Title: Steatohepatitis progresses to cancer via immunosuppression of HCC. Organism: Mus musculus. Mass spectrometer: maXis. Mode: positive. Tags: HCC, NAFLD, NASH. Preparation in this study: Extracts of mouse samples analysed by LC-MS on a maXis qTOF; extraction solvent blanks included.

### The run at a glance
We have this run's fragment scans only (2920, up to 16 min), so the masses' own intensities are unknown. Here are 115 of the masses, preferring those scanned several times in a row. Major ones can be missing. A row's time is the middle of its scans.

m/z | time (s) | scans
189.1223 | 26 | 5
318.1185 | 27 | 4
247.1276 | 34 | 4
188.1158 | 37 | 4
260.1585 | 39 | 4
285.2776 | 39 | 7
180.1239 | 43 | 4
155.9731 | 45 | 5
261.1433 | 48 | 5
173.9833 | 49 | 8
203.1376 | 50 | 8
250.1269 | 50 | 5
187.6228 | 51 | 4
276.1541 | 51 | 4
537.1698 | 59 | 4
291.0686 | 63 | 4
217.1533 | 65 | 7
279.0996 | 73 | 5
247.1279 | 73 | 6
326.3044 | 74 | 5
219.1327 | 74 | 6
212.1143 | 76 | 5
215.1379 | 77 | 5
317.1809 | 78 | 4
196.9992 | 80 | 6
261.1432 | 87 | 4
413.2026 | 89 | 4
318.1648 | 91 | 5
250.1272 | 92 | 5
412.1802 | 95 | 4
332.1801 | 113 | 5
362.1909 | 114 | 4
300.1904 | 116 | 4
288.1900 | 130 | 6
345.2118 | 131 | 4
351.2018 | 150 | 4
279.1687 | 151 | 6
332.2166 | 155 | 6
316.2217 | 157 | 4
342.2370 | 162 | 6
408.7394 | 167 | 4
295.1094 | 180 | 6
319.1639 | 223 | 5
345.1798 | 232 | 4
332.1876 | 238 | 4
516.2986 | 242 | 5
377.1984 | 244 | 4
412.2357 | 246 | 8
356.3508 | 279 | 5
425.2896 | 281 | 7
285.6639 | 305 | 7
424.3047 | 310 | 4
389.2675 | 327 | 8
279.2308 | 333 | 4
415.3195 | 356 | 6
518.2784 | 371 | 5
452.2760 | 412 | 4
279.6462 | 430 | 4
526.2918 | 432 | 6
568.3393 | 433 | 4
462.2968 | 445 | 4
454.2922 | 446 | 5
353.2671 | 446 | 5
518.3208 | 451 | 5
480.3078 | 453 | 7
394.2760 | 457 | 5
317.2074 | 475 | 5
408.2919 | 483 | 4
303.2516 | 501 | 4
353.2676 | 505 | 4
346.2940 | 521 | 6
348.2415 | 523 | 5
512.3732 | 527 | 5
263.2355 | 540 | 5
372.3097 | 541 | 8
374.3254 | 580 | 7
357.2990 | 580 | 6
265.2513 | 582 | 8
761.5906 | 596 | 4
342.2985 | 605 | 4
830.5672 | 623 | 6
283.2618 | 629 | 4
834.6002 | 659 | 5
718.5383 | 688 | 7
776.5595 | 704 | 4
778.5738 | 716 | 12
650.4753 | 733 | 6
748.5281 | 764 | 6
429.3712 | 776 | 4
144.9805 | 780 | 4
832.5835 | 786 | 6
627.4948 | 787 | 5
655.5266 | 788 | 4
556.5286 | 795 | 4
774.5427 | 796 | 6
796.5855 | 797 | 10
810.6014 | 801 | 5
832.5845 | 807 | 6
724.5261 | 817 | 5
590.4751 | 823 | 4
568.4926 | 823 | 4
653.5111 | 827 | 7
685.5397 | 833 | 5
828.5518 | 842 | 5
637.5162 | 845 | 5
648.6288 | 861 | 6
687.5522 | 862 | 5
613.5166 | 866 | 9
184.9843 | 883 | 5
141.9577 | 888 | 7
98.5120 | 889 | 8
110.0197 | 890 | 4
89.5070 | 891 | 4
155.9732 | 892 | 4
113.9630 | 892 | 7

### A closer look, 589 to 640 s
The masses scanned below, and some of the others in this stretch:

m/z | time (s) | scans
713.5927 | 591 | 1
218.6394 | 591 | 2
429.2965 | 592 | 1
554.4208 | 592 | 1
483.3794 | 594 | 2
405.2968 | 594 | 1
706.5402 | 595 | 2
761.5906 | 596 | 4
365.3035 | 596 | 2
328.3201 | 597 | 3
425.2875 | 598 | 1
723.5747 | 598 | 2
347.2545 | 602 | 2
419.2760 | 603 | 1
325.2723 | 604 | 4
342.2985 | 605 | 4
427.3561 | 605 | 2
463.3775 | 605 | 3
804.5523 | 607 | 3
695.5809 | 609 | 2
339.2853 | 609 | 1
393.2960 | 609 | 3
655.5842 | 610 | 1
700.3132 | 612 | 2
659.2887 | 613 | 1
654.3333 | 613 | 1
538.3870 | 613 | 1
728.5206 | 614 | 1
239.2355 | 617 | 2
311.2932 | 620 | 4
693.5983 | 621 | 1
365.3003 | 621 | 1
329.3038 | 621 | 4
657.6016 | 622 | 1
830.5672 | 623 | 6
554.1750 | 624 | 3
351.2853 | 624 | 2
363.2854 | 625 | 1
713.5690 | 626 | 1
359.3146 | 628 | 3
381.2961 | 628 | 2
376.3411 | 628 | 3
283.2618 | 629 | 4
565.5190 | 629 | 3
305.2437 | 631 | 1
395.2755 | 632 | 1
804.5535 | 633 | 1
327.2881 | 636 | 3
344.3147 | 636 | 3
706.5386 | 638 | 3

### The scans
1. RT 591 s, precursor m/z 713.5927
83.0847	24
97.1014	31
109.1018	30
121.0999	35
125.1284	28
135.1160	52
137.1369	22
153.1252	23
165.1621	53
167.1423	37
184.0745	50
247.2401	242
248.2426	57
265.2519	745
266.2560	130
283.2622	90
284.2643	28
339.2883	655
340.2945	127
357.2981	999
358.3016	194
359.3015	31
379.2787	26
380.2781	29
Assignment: Composition C42H81O8+; not identified further. Likely class: Glycerolipids.
Assigned peaks: 357.2981: C21H41O4+; 339.2883: C21H39O3+; 283.2622: C18H35O2+; 265.2519: C18H33O+; 247.2401: C18H31+; 165.1621: C12H21+; 135.1160: C10H15+

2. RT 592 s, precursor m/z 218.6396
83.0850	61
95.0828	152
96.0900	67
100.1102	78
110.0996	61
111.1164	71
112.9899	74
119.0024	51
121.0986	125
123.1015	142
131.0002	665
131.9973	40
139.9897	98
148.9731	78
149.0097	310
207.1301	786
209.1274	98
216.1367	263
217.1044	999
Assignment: Unassigned.

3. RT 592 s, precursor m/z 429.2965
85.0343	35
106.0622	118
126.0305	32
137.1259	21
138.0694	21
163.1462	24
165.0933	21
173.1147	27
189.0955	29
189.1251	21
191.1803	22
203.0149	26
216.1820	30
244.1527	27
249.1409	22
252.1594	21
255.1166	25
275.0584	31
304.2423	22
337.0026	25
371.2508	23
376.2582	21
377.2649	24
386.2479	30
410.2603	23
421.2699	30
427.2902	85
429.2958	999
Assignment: Best ion formula, uncertain: C25H42NaO4+. This ion alone may not settle the call.

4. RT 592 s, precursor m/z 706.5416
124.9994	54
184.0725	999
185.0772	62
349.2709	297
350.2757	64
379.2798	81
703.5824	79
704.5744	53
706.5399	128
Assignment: C38H77NO8P+; most likely C38H76NO8P as [M+H]+. No structure assigned. Likely class: Glycerophospholipids. A better scan would help confirm this.
Assigned peaks: 706.5399: precursor; 379.2798: C23H39O4+; 349.2709: C22H37O3+; 184.0725: C5H15NO4P+; 124.9994: C2H6O4P+

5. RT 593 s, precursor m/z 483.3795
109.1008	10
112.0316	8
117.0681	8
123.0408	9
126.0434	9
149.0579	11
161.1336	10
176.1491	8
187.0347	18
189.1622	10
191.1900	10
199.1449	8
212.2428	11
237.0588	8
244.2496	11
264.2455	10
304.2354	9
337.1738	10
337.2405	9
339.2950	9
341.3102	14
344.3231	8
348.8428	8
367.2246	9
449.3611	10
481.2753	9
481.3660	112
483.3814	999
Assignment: Best ion formula, uncertain: C30H52NaO3+. A better scan would help confirm this.

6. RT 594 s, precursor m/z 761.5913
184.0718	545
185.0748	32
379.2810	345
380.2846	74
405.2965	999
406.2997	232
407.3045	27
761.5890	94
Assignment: Probably PC 34:1, C42H82NO8P, as [M+H]+. What was isolated is the M+1 isotope of that ion.

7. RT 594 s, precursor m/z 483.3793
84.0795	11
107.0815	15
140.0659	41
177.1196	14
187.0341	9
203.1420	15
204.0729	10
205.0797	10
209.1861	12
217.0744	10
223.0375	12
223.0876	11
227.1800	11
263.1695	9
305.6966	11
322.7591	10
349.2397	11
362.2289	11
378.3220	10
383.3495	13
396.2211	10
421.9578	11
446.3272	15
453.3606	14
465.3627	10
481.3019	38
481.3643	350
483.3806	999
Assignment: Best ion formula, uncertain: C30H52NaO3+. A better scan would help confirm this.

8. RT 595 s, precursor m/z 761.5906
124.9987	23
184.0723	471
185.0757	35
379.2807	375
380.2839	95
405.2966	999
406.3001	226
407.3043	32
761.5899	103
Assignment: Tentatively the lipid PC 34:1 (C42H82NO8P, [M+H]+). What was isolated is the M+1 isotope of that ion.

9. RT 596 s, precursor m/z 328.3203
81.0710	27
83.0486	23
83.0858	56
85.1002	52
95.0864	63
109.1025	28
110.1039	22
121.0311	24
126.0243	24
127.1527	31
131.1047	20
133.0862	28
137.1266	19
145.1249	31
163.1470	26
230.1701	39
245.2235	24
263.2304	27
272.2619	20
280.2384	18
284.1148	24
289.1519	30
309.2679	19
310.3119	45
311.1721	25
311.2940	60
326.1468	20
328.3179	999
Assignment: Composition C20H42NO2+; not identified further.

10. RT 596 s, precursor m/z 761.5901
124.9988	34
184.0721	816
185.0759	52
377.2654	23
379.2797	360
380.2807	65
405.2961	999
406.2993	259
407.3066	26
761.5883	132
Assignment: Probably PC 34:1, C42H82NO8P, as [M+H]+. What was isolated is the M+1 isotope of that ion.

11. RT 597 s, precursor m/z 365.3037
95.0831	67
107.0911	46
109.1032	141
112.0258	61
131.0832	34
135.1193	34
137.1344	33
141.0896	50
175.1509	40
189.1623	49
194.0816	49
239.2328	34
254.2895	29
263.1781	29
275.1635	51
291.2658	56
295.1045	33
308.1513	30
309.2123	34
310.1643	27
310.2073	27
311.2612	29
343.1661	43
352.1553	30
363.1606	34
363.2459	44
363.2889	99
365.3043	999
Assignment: Composition C23H41O3+; not identified further. A better scan would help confirm this.

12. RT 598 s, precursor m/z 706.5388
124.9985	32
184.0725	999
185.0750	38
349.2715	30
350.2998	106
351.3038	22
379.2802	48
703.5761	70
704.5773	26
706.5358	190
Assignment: Level 3: PC 30:0 | C38H76NO8P | [M+H]+. Sum composition; the individual chains are not resolved.
Assigned peaks: 706.5358: precursor; 379.2802: C23H39O4+; 184.0725: C5H15NO4P+

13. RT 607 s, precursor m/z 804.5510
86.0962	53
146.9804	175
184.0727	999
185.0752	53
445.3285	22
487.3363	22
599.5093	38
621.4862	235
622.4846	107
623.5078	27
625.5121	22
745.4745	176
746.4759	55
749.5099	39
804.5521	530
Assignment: [M+H]+ of PC 38:7, C46H78NO8P.
Assigned peaks: 804.5521: precursor; 745.4745: C43H70O8P+ (loss of C3H9N); 184.0727: C5H15NO4P+; 86.0962: C5H12N+

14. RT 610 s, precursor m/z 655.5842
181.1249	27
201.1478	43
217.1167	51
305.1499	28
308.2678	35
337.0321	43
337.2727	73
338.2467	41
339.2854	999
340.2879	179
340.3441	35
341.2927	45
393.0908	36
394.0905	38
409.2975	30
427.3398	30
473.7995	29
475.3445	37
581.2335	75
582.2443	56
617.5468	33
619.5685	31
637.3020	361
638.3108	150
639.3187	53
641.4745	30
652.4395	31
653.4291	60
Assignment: Composition C38H80NaO6+; not identified further.
Assigned peaks: 201.1478: C11H21O3+

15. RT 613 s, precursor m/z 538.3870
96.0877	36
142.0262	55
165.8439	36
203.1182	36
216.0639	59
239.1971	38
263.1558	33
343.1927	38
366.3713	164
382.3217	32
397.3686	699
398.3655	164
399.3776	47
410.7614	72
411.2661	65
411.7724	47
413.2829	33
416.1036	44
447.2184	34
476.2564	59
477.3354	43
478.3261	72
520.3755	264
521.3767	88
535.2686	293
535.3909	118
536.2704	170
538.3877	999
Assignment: Lipid: LPE 22:0 (C27H56NO7P, [M+H]+).
Assigned peaks: 538.3877: precursor; 520.3755: C27H55NO6P+ (loss of H2O); 478.3261: C24H49NO6P+ (loss of C3H8O); 477.3354: C25H50O6P+ (loss of C2H7NO); 399.3776: C25H51O3+; 397.3686: C25H49O3+; 366.3713: C24H48NO+; 239.1971: C15H27O2+; 142.0262: C2H9NO4P+

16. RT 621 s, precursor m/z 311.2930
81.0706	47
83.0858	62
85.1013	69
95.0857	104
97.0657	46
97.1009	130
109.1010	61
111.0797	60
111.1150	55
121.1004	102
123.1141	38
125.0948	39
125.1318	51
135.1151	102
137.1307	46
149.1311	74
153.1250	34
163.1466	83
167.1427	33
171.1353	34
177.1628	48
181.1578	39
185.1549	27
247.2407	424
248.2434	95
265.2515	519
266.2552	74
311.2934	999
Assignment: [M+H]+ of FA 18:1 ethyl ester, C20H38O2; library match, given at the level the spectrum supports. Class: fatty acid ester.
Assigned peaks: 311.2934: precursor; 265.2515: C18H33O+ (loss of C2H6O); 247.2407: C18H31+; 181.1578: C12H21O+; 167.1427: C11H19O+; 163.1466: C12H19+; 149.1311: C11H17+; 137.1307: C10H17+; 135.1151: C10H15+; 125.1318: C9H17+; 125.0948: C8H13O+; 121.1004: C9H13+; 111.1150: C8H15+; 111.0797: C7H11O+; 109.1010: C8H13+; 97.1009: C7H13+; 97.0657: C6H9O+; 95.0857: C7H11+; 85.1013: C6H13+; 83.0858: C6H11+; 81.0706: C6H9+

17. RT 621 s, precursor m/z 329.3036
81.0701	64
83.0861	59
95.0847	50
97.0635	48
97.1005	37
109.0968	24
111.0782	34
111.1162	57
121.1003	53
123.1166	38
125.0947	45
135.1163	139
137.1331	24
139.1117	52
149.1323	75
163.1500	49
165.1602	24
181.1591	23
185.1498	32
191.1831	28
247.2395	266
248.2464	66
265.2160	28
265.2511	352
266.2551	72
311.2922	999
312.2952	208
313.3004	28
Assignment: C20H41O3+; most likely C20H40O3 as [M+H]+. No structure assigned. Likely class: Fatty Acyls.
Possible structures for C20H40O3 [M+H]+ (probability): 9% ethyl 12-hydroxyoctadecanoate, CCCCCCC(O)CCCCCCCCCCC(=O)OCC; 7% ethyl 10-hydroxyoctadecanoate, CCCCCCCCC(O)CCCCCCCCC(=O)OCC; 6% ethyl 9-hydroxyoctadecanoate, CCCCCCCCCC(O)CCCCCCCC(=O)OCC; 78% something else
Assigned peaks: 311.2922: C20H39O2+ (loss of H2O); 265.2511: C18H33O+; 247.2395: C18H31+; 149.1323: C11H17+; 139.1117: C9H15O+; 135.1163: C10H15+; 125.0947: C8H13O+; 121.1003: C9H13+; 111.1162: C8H15+; 97.0635: C6H9O+; 95.0847: C7H11+; 83.0861: C6H11+; 81.0701: C6H9+

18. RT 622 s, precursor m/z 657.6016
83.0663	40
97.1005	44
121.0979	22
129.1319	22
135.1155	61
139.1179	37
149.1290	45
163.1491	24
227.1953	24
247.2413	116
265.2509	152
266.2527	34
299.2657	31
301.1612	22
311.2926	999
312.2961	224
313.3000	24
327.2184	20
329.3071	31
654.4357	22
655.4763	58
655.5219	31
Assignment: Comes out with scan 17, and the two masses fit one molecule, C20H40O3, as [M+H]+ there and [2M+H]+ here. So this ion is probably C40H81O6+.
Assigned peaks: 311.2926: C20H39O2+; 265.2509: C18H33O+; 247.2413: C18H31+; 135.1155: C10H15+; 97.1005: C7H13+

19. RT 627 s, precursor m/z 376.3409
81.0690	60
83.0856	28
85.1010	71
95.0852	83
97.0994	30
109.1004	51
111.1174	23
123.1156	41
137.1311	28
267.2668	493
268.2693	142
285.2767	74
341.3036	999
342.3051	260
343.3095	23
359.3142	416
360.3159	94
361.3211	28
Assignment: Probably MG 18:0, C21H42O4, as [M+NH4]+.
Assigned peaks: 359.3142: C21H43O4+ (loss of NH3); 341.3036: C21H41O3+ (loss of H2O + NH3); 285.2767: C18H37O2+ (loss of C3H9NO2); 267.2668: C18H35O+; 123.1156: C9H15+; 109.1004: C8H13+; 95.0852: C7H11+; 85.1010: C6H13+; 81.0690: C6H9+

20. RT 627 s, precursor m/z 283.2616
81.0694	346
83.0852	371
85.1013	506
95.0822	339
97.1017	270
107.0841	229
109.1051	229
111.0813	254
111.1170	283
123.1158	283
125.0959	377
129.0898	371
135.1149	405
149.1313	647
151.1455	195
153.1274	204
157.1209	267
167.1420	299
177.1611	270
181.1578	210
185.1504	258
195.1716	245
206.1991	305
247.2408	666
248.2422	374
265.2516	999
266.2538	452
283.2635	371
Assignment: Composition C18H35O2+; not identified further.
Assigned peaks: 283.2635: precursor; 265.2516: C18H33O+ (loss of H2O); 247.2408: C18H31+ (loss of 2 H2O); 195.1716: C13H23O+ (loss of C5H12O); 181.1578: C12H21O+; 167.1420: C11H19O+; 157.1209: C9H17O2+; 153.1274: C10H17O+; 149.1313: C11H17+; 135.1149: C10H15+; 129.0898: C7H13O2+; 125.0959: C8H13O+; 123.1158: C9H15+; 111.1170: C8H15+; 111.0813: C7H11O+; 107.0841: C8H11+; 97.1017: C7H13+; 85.1013: C6H13+; 83.0852: C6H11+; 81.0694: C6H9+

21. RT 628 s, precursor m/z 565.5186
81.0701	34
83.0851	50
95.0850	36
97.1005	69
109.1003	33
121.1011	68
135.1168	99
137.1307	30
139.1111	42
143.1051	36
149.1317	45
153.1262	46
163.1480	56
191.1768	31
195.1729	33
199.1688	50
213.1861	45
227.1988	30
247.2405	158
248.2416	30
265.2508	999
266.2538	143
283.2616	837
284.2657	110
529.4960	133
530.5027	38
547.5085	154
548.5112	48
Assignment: Composition C36H69O4+; not identified further. Likely class: Fatty Acyls.
Assigned peaks: 547.5085: C36H67O3+ (loss of H2O); 529.4960: C36H65O2+ (loss of 2 H2O); 283.2616: C18H35O2+; 265.2508: C18H33O+; 247.2405: C18H31+; 199.1688: C12H23O2+; 163.1480: C12H19+; 153.1262: C10H17O+; 149.1317: C11H17+; 139.1111: C9H15O+; 135.1168: C10H15+; 121.1011: C9H13+; 97.1005: C7H13+; 83.0851: C6H11+

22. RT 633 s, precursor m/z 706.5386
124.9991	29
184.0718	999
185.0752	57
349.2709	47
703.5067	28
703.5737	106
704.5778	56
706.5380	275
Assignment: Level 3: PC 30:0 | C38H76NO8P | [M+H]+. Only the total of carbons and double bonds is known.
Assigned peaks: 706.5380: precursor; 349.2709: C22H37O3+; 184.0718: C5H15NO4P+

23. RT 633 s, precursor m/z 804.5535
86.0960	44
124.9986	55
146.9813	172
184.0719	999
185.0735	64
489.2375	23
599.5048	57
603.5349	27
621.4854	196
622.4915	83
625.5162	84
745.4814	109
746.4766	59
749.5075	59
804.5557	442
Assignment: [M+H]+ of PC 38:7, C46H78NO8P.
Assigned peaks: 804.5557: precursor; 749.5075: C43H74O8P+ (loss of C3H5N); 746.4766: C42H69NO8P+ (loss of C4H10); 745.4814: C43H70O8P+ (loss of C3H9N); 599.5048: C39H67O4+; 184.0719: C5H15NO4P+; 124.9986: C2H6O4P+; 86.0960: C5H12N+

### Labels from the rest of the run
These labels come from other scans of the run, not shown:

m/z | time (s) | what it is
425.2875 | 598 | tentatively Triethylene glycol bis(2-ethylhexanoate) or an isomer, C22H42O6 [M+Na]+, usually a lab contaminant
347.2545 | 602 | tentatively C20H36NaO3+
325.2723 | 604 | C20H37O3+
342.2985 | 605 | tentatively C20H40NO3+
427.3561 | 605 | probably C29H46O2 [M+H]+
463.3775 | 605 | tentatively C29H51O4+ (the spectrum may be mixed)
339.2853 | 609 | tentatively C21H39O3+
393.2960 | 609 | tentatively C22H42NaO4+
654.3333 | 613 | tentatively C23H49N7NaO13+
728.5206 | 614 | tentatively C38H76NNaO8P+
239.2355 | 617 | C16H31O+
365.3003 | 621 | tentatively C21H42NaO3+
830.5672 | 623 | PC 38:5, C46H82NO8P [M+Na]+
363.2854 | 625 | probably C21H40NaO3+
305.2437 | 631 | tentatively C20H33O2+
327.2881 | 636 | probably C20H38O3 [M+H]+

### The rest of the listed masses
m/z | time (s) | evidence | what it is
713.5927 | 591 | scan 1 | C42H81O8+
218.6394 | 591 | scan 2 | no label
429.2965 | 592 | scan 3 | tentatively C25H42NaO4+
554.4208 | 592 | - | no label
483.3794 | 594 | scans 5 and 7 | tentatively C30H52NaO3+
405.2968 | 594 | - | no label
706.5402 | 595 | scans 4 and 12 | PC 30:0, C38H76NO8P [M+H]+
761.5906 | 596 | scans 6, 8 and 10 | perhaps an isotope peak of C42H83NO8P+
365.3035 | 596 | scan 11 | probably C23H41O3+
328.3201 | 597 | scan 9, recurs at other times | probably C20H42NO2+ (perhaps background, or a peak's tail)
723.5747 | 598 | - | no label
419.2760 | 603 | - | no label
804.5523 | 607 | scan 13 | PC 38:7, C46H78NO8P [M+H]+
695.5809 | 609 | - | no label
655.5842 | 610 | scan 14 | C38H80NaO6+
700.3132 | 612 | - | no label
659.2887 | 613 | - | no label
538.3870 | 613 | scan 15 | LPE 22:0, C27H56NO7P [M+H]+
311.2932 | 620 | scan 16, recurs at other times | putatively FA 18:1 ethyl ester, C20H38O2 [M+H]+ (perhaps background, or a peak's tail)
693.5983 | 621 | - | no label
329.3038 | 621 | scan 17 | probably C20H40O3 [M+H]+
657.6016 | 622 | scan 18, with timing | probably [2M+H]+ of the molecule that gives 329.3038 (C20H40O3)
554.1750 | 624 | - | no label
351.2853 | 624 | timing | probably [M+Na]+ of the molecule that gives 329.3038 (C20H40O3)
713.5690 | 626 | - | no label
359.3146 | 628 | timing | probably [M+H]+ of the molecule that gives 376.3411 (likely MG 18:0)
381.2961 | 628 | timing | probably [M+Na]+ of the molecule that gives 376.3411 (likely MG 18:0)
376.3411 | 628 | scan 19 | likely MG 18:0, C21H42O4 [M+NH4]+
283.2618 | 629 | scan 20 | C18H35O2+
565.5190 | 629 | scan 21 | C36H69O4+
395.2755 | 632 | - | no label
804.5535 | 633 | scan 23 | PC 38:7, C46H78NO8P [M+H]+
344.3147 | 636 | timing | probably [M+NH4]+ of the molecule that gives 327.2881 (C20H38O3)
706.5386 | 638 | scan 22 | PC 30:0, C38H76NO8P [M+H]+

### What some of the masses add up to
- At 621 s, 3 masses probably come from one molecule, C20H40O3: 329.3038 [M+H]+, 351.2853 [M+Na]+ and 657.6016 [2M+H]+.
- At 628 s, 3 masses probably come from one molecule, likely MG 18:0 (C21H42O4): 376.3411 [M+NH4]+, 359.3146 [M+H]+ and 381.2961 [M+Na]+.
- At 636 s, 2 masses probably come from one molecule, C20H38O3: 327.2881 [M+H]+ and 344.3147 [M+NH4]+.